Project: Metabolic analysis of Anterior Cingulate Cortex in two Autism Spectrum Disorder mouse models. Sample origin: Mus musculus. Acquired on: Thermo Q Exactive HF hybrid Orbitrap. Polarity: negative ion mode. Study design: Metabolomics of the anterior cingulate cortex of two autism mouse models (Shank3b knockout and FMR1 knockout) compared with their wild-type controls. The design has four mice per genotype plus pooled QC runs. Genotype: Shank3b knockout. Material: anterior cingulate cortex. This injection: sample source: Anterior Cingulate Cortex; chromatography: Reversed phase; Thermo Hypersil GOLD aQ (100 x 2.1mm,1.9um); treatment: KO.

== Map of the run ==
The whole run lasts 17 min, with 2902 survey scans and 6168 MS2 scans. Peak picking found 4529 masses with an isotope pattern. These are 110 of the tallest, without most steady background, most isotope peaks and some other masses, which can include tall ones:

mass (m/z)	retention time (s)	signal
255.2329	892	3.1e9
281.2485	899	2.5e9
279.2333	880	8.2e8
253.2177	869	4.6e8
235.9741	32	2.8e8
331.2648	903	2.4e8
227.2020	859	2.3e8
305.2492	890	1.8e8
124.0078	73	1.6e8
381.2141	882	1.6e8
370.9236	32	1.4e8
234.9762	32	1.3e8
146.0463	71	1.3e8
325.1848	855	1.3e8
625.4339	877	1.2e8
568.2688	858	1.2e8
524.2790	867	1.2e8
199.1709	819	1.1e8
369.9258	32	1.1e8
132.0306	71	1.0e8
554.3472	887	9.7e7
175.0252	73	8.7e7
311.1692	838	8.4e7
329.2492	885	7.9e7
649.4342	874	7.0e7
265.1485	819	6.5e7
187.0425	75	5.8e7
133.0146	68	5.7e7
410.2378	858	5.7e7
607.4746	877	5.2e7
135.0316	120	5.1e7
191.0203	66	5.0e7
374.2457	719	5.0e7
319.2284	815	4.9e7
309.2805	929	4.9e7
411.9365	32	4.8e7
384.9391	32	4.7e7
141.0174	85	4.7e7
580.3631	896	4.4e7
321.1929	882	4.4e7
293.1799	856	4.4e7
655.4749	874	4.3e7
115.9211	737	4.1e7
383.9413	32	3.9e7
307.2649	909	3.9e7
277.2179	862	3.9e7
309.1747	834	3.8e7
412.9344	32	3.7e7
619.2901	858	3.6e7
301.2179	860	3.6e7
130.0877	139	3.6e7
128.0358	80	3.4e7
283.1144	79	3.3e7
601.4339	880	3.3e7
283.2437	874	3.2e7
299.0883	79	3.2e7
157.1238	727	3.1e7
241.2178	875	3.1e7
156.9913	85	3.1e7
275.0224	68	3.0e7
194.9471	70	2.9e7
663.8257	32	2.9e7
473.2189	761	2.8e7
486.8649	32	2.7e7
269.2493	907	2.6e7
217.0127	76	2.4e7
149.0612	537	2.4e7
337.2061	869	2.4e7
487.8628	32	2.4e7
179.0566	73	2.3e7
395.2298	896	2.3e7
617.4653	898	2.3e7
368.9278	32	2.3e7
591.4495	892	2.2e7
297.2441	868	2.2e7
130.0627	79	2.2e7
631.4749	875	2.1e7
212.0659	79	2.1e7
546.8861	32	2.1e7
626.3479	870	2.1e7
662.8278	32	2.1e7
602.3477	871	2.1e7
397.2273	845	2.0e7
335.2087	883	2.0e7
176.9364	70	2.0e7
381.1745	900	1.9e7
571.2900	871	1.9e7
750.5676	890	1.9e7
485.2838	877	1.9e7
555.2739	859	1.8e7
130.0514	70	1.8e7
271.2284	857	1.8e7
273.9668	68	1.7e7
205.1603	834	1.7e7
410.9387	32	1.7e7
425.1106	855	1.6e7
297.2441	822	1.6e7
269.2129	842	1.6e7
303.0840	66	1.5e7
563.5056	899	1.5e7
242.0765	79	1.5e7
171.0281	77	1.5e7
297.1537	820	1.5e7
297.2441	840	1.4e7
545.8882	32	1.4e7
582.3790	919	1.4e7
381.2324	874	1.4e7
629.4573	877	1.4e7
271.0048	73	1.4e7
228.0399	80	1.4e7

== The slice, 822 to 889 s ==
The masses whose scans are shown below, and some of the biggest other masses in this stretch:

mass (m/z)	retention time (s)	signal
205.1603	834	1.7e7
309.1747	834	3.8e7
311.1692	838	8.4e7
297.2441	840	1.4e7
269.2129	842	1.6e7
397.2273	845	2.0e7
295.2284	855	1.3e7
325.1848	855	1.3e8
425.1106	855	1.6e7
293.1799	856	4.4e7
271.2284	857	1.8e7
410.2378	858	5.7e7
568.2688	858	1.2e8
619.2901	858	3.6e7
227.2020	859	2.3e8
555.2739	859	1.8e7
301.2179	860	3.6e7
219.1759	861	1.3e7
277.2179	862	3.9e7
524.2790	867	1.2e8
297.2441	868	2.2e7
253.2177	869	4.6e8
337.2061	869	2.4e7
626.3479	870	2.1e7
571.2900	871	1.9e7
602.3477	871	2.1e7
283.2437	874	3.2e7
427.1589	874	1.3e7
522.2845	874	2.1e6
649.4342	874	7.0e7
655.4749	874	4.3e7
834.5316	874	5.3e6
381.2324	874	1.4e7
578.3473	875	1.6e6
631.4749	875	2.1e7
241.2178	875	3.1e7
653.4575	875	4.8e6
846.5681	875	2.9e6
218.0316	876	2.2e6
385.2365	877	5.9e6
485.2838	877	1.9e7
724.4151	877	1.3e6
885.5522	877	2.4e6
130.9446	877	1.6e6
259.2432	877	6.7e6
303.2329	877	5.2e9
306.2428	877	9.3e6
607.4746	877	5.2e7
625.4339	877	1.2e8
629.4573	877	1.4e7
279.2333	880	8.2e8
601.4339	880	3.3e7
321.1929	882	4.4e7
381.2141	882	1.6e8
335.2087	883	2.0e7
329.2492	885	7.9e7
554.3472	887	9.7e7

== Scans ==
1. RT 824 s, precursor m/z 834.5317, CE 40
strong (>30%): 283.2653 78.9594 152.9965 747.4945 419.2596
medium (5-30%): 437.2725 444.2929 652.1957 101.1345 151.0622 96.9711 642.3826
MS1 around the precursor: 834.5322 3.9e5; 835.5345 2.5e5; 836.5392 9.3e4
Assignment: Ion C46H77NO10P-, likely [M-H]- of C46H78NO10P; structure open. Estimated probability 0.98. Likely class: Glycerophospholipids.
Annotated peaks:
  444.2929 C30H38NO2-
  437.2725 C28H37O4-
  283.2653 C18H35O2-
  152.9965 C3H6O5P-
  151.0622 C5H11O5-
  101.1345 C7H17-
  78.9594 O3P-

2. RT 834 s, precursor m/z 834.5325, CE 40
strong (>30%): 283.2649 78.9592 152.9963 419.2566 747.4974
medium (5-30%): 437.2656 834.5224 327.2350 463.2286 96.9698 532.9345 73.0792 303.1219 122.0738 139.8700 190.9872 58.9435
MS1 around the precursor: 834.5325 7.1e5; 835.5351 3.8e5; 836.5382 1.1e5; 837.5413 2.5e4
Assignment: The fragments point to phosphatidylserine: PS 18:0_22:6, C46H78NO10P, [M-H]-.
Annotated peaks:
  834.5224 C46H77NO10P- (precursor)
  747.4974 C43H72O8P- loss of C3H5NO2
  463.2286 C25H36O6P-
  419.2566 C21H40O6P-
  327.2350 C22H31O2-
  303.1219 C10H24O8P-
  283.2649 C18H35O2-
  152.9963 C3H6O5P-
  96.9698 H2O4P-
  78.9592 O3P-

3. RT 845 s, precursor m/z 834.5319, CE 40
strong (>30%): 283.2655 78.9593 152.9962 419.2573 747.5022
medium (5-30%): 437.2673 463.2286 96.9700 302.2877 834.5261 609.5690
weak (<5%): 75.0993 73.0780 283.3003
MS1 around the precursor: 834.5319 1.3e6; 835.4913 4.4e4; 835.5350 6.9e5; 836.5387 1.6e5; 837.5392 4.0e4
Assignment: Ion C46H77NO10P-, likely [M-H]- of C46H78NO10P; structure open. Estimated probability 0.99. Likely class: Glycerophospholipids.
Annotated peaks:
  834.5261 C46H77NO10P- (precursor)
  463.2286 C25H36O6P-
  437.2673 C21H42O7P-
  419.2573 C21H40O6P-
  283.2655 C18H35O2-
  152.9962 C3H6O5P-
  96.9700 H2O4P-
  78.9593 O3P-

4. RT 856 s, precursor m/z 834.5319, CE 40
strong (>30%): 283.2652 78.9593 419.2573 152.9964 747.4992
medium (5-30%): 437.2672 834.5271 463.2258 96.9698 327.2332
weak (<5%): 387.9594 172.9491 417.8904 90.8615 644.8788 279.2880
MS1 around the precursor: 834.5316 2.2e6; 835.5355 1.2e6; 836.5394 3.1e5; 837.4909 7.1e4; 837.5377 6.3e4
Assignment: Lipid: PS 18:0_22:6 (C46H78NO10P, [M-H]-). Double-bond positions are not determined.
Annotated peaks:
  834.5271 C46H77NO10P- (precursor)
  747.4992 C43H72O8P- loss of C3H5NO2
  463.2258 C25H36O6P-
  437.2672 C21H42O7P-
  419.2573 C21H40O6P-
  327.2332 C22H31O2-
  283.2652 C18H35O2-
  152.9964 C3H6O5P-
  96.9698 H2O4P-
  78.9593 O3P-

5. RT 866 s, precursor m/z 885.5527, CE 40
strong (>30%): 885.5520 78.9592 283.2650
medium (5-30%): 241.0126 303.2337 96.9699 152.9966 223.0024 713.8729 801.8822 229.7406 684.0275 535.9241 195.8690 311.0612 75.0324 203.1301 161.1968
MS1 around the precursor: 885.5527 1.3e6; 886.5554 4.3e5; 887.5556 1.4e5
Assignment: phosphatidylinositol; PI 18:0_20:4; C47H83O13P; [M-H]-.
Annotated peaks:
  885.5520 C47H82O13P- (precursor)
  303.2337 C20H31O2-
  283.2650 C18H35O2-
  241.0126 C6H10O8P-
  223.0024 C6H8O7P-
  203.1301 C10H19O4-
  152.9966 C3H6O5P-
  96.9699 H2O4P-
  78.9592 O3P-

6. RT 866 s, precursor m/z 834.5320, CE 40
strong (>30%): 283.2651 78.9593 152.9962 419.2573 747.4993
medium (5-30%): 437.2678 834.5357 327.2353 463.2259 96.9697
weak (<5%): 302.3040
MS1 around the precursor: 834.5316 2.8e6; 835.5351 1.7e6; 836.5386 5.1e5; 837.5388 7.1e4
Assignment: The fragments point to phosphatidylserine: PS 18:0_22:6, C46H78NO10P, [M-H]-. Chain lengths come from the fragments; sn-positions and double-bond positions are open.
Annotated peaks:
  834.5357 C46H77NO10P- (precursor)
  747.4993 C43H72O8P- loss of C3H5NO2
  463.2259 C25H36O6P-
  437.2678 C21H42O7P-
  419.2573 C21H40O6P-
  283.2651 C18H35O2-
  152.9962 C3H6O5P-
  96.9697 H2O4P-
  78.9593 O3P-

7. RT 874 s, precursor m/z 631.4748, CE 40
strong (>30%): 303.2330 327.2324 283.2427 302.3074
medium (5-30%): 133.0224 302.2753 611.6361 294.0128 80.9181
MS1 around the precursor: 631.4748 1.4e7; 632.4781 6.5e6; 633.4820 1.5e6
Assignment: Ion formula probably C42H63O4-.

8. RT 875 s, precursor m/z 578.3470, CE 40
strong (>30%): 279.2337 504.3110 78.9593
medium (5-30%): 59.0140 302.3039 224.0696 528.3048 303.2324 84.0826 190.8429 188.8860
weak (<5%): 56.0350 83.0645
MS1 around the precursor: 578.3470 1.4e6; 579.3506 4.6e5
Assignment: Likely the lipid LPC 18:2 (C26H50NO7P, [M+CH3COO]-). Estimated probability 0.85.
Annotated peaks:
  504.3110 C25H47NO7P- loss of C3H6O2
  279.2337 C18H31O2-
  224.0696 C7H15NO5P-
  84.0826 C5H10N-
  78.9593 O3P-
  59.0140 C2H3O2-

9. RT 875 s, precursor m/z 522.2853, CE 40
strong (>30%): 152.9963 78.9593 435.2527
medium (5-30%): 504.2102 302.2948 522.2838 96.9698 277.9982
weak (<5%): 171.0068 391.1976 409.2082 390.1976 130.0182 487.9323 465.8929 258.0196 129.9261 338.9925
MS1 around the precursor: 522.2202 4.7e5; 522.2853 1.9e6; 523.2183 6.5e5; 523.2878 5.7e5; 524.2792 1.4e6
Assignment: Likely the lipid LPS 18:1 (C24H46NO9P, [M-H]-). Estimated probability 0.88.
Annotated peaks:
  522.2838 C24H45NO9P- (precursor)
  435.2527 C21H40O7P- loss of C3H5NO2
  171.0068 C3H8O6P-
  152.9963 C3H6O5P-
  96.9698 H2O4P-
  78.9593 O3P-

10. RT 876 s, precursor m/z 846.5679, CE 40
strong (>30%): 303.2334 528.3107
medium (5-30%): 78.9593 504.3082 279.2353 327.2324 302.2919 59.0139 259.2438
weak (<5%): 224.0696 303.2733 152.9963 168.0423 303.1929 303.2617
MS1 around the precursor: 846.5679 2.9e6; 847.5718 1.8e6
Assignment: Likely the lipid PC 40:7;O (C48H82NO9P, [M-H]-). Estimated probability 0.77.
Annotated peaks:
  528.3107 C27H47NO7P-
  327.2324 C15H36O5P-
  303.2334 C20H31O2-
  259.2438 C19H31-
  224.0696 C7H15NO5P-
  78.9593 O3P-
  59.0139 C2H3O2-

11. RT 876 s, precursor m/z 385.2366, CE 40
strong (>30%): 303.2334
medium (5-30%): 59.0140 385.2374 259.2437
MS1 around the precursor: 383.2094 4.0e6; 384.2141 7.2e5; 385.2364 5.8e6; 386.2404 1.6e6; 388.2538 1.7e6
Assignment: Unassigned.

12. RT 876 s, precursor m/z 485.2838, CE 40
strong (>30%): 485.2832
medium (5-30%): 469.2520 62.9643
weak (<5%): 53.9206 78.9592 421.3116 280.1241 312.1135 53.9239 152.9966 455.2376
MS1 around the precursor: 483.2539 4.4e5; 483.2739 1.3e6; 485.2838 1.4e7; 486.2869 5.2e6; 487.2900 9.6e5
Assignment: Tentatively CC(C)(C)c1cc2c(c(C(C)(C)C)c1)OP(=O)(O)Oc1c(cc(C(C)(C)C)cc1C(C)(C)C)C2 (C29H43O4P, [M-H]-). Estimated probability 0.65. Likely class: Organic phosphoric acids and derivatives.
Chance of each structure for C29H43O4P [M-H]-:
  CC(C)(C)c1cc2c(c(C(C)(C)C)c1)OP(=O)(O)Oc1c(cc(C(C)(C)C)cc1C(C)(C)C)C2 (65%)
  other (35%)
Annotated peaks:
  485.2832 C29H42O4P- (precursor)
  469.2520 C28H38O4P- loss of CH4
  455.2376 C27H36O4P- loss of C2H6
  280.1241 C15H21O3P-•
  78.9592 O3P-

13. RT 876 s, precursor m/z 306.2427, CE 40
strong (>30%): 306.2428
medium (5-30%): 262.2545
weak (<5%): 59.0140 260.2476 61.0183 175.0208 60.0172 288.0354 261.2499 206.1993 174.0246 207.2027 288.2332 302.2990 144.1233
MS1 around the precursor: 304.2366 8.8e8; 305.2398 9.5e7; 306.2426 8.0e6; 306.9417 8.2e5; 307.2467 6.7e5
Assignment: Precursor loses H2O to 288.2332.

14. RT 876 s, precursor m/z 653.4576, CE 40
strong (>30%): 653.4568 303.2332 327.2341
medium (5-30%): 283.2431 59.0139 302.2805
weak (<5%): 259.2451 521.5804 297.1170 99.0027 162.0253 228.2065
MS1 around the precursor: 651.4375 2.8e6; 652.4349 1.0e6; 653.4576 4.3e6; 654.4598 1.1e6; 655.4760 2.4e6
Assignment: Ion formula probably C42H62NaO4-. This ion alone may not settle the call. Estimated probability 0.83.
Annotated peaks:
  653.4568 C42H62NaO4- (precursor)
  327.2341 C22H31O2-
  303.2332 C20H31O2-
  283.2431 C21H31-
  59.0139 C2H3O2-

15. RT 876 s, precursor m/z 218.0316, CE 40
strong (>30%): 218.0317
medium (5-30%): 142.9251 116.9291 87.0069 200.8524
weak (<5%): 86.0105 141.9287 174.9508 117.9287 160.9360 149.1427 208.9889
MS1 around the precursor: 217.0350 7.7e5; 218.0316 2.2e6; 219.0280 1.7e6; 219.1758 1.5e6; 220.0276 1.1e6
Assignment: Likely inorganic or metal-containing ion. Estimated probability 0.80.

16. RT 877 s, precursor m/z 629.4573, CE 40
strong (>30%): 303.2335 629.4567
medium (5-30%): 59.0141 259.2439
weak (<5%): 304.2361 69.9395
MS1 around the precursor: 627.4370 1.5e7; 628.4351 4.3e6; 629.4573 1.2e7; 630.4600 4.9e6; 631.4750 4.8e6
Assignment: Ion formula probably C40H62NaO4-. This ion alone may not settle the call. Estimated probability 0.78.
Annotated peaks:
  629.4567 C40H62NaO4- (precursor)
  303.2335 C20H31O2-
  259.2439 C19H31-
  59.0141 C2H3O2-

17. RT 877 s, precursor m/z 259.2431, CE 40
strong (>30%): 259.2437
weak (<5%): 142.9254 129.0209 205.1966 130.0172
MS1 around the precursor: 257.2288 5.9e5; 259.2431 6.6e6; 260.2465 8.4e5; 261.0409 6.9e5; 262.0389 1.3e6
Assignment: The ion is C19H31-. Possibly formed in the source.

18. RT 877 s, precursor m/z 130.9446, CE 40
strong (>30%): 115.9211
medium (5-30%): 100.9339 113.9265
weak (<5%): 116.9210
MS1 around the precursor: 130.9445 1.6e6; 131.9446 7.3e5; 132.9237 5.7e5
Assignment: Likely inorganic or metal-containing ion. Estimated probability 0.80.

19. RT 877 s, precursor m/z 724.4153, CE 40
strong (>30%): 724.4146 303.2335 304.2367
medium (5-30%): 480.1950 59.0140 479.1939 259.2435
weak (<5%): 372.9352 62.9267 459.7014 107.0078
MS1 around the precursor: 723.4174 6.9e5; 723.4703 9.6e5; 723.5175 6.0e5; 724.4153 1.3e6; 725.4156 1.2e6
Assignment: No annotation.

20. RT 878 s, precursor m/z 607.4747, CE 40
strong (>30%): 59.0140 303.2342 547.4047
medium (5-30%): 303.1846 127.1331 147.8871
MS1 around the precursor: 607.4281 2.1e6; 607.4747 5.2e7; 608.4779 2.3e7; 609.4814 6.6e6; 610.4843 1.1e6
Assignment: Ion formula probably C40H63O4-. Estimated probability 0.79.
Annotated peaks:
  303.2342 C20H31O2-
  59.0140 C2H3O2-

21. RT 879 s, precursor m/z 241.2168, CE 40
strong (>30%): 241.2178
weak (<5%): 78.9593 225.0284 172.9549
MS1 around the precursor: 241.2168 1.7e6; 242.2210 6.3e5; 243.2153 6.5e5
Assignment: Ion formula probably C15H29O2-. This scan alone may not settle the call.

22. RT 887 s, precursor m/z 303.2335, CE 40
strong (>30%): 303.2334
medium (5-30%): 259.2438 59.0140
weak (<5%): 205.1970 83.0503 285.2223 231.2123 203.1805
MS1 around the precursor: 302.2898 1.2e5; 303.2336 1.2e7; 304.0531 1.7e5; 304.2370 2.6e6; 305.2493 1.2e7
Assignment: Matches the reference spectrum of FA 20:4: C20H32O2, ion [M-H]-. Class: fatty acid.
Annotated peaks:
  303.2334 C20H31O2- (precursor)
  285.2223 C20H29O- loss of H2O
  259.2438 C19H31- loss of CO2
  231.2123 C17H27- loss of C3H4O2
  205.1970 C15H25- loss of C5H6O2
  83.0503 C5H7O-
  59.0140 C2H3O2-

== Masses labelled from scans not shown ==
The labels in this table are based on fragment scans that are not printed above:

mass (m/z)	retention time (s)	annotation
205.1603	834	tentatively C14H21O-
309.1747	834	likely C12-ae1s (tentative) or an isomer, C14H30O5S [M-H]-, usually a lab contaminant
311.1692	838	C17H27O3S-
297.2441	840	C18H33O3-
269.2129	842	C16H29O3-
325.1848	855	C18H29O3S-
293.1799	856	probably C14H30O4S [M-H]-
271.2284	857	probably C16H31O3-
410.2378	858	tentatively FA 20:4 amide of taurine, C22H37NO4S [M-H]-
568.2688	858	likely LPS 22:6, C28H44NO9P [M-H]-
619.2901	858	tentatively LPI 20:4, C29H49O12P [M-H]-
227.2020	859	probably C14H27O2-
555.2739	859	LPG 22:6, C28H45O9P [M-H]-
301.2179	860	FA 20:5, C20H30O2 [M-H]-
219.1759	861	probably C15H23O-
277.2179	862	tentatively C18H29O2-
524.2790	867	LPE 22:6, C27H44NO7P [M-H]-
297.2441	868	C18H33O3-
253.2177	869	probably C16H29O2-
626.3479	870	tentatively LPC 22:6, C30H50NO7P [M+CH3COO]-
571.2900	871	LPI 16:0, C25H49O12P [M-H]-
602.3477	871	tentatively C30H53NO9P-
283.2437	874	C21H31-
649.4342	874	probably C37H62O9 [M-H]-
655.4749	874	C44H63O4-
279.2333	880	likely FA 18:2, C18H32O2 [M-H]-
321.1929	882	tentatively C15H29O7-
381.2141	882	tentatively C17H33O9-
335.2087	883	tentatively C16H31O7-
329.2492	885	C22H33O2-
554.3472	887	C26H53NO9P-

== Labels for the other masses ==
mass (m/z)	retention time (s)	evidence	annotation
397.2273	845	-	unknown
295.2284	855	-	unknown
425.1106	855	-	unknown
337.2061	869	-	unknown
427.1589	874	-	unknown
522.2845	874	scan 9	likely LPS 18:1, C24H46NO9P [M-H]-
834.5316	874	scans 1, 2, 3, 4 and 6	PS 18:0_22:6, C46H78NO10P [M-H]-
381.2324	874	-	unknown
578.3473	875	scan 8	likely LPC 18:2, C26H50NO7P [M+CH3COO]-
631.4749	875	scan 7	tentatively C42H63O4-
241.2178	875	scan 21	tentatively C15H29O2-
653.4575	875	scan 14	tentatively C42H62NaO4-
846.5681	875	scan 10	likely PC 40:7;O, C48H82NO9P [M-H]-
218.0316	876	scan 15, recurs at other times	probably an inorganic or metal-containing ion (perhaps background, or a peak's tail)
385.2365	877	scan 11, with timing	probably [M-H+CH3COONa]- of the molecule that gives 303.2329 (putatively FA 20:4)
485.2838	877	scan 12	tentatively CC(C)(C)c1cc2c(c(C(C)(C)C)c1)OP(=O)(O)Oc1c(cc(C(C)(C)C)cc1C(C)(C)C)C2, C29H43O4P [M-H]-, usually a lab contaminant
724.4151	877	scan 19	unknown
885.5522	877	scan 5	PI 18:0_20:4, C47H83O13P [M-H]-
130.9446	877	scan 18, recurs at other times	probably an inorganic or metal-containing ion (perhaps background, or a peak's tail)
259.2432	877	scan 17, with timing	C19H31-, probably an in-source fragment of the molecule that gives 303.2329 (putatively FA 20:4)
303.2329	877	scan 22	putatively FA 20:4, C20H32O2 [M-H]-
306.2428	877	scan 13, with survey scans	probably an isotope peak of 303.2329
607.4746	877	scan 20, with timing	probably [2M-H]- of the molecule that gives 303.2329 (putatively FA 20:4)
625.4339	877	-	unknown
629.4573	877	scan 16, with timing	probably [2M+Na-2H]- of the molecule that gives 303.2329 (putatively FA 20:4)
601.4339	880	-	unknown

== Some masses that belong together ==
- At 877 s, 5 masses probably come from one molecule, putatively FA 20:4 (C20H32O2): 303.2329 [M-H]-, 385.2365 [M-H+CH3COONa]-, 607.4746 [2M-H]-, 629.4573 [2M+Na-2H]- and 259.2432 fragment.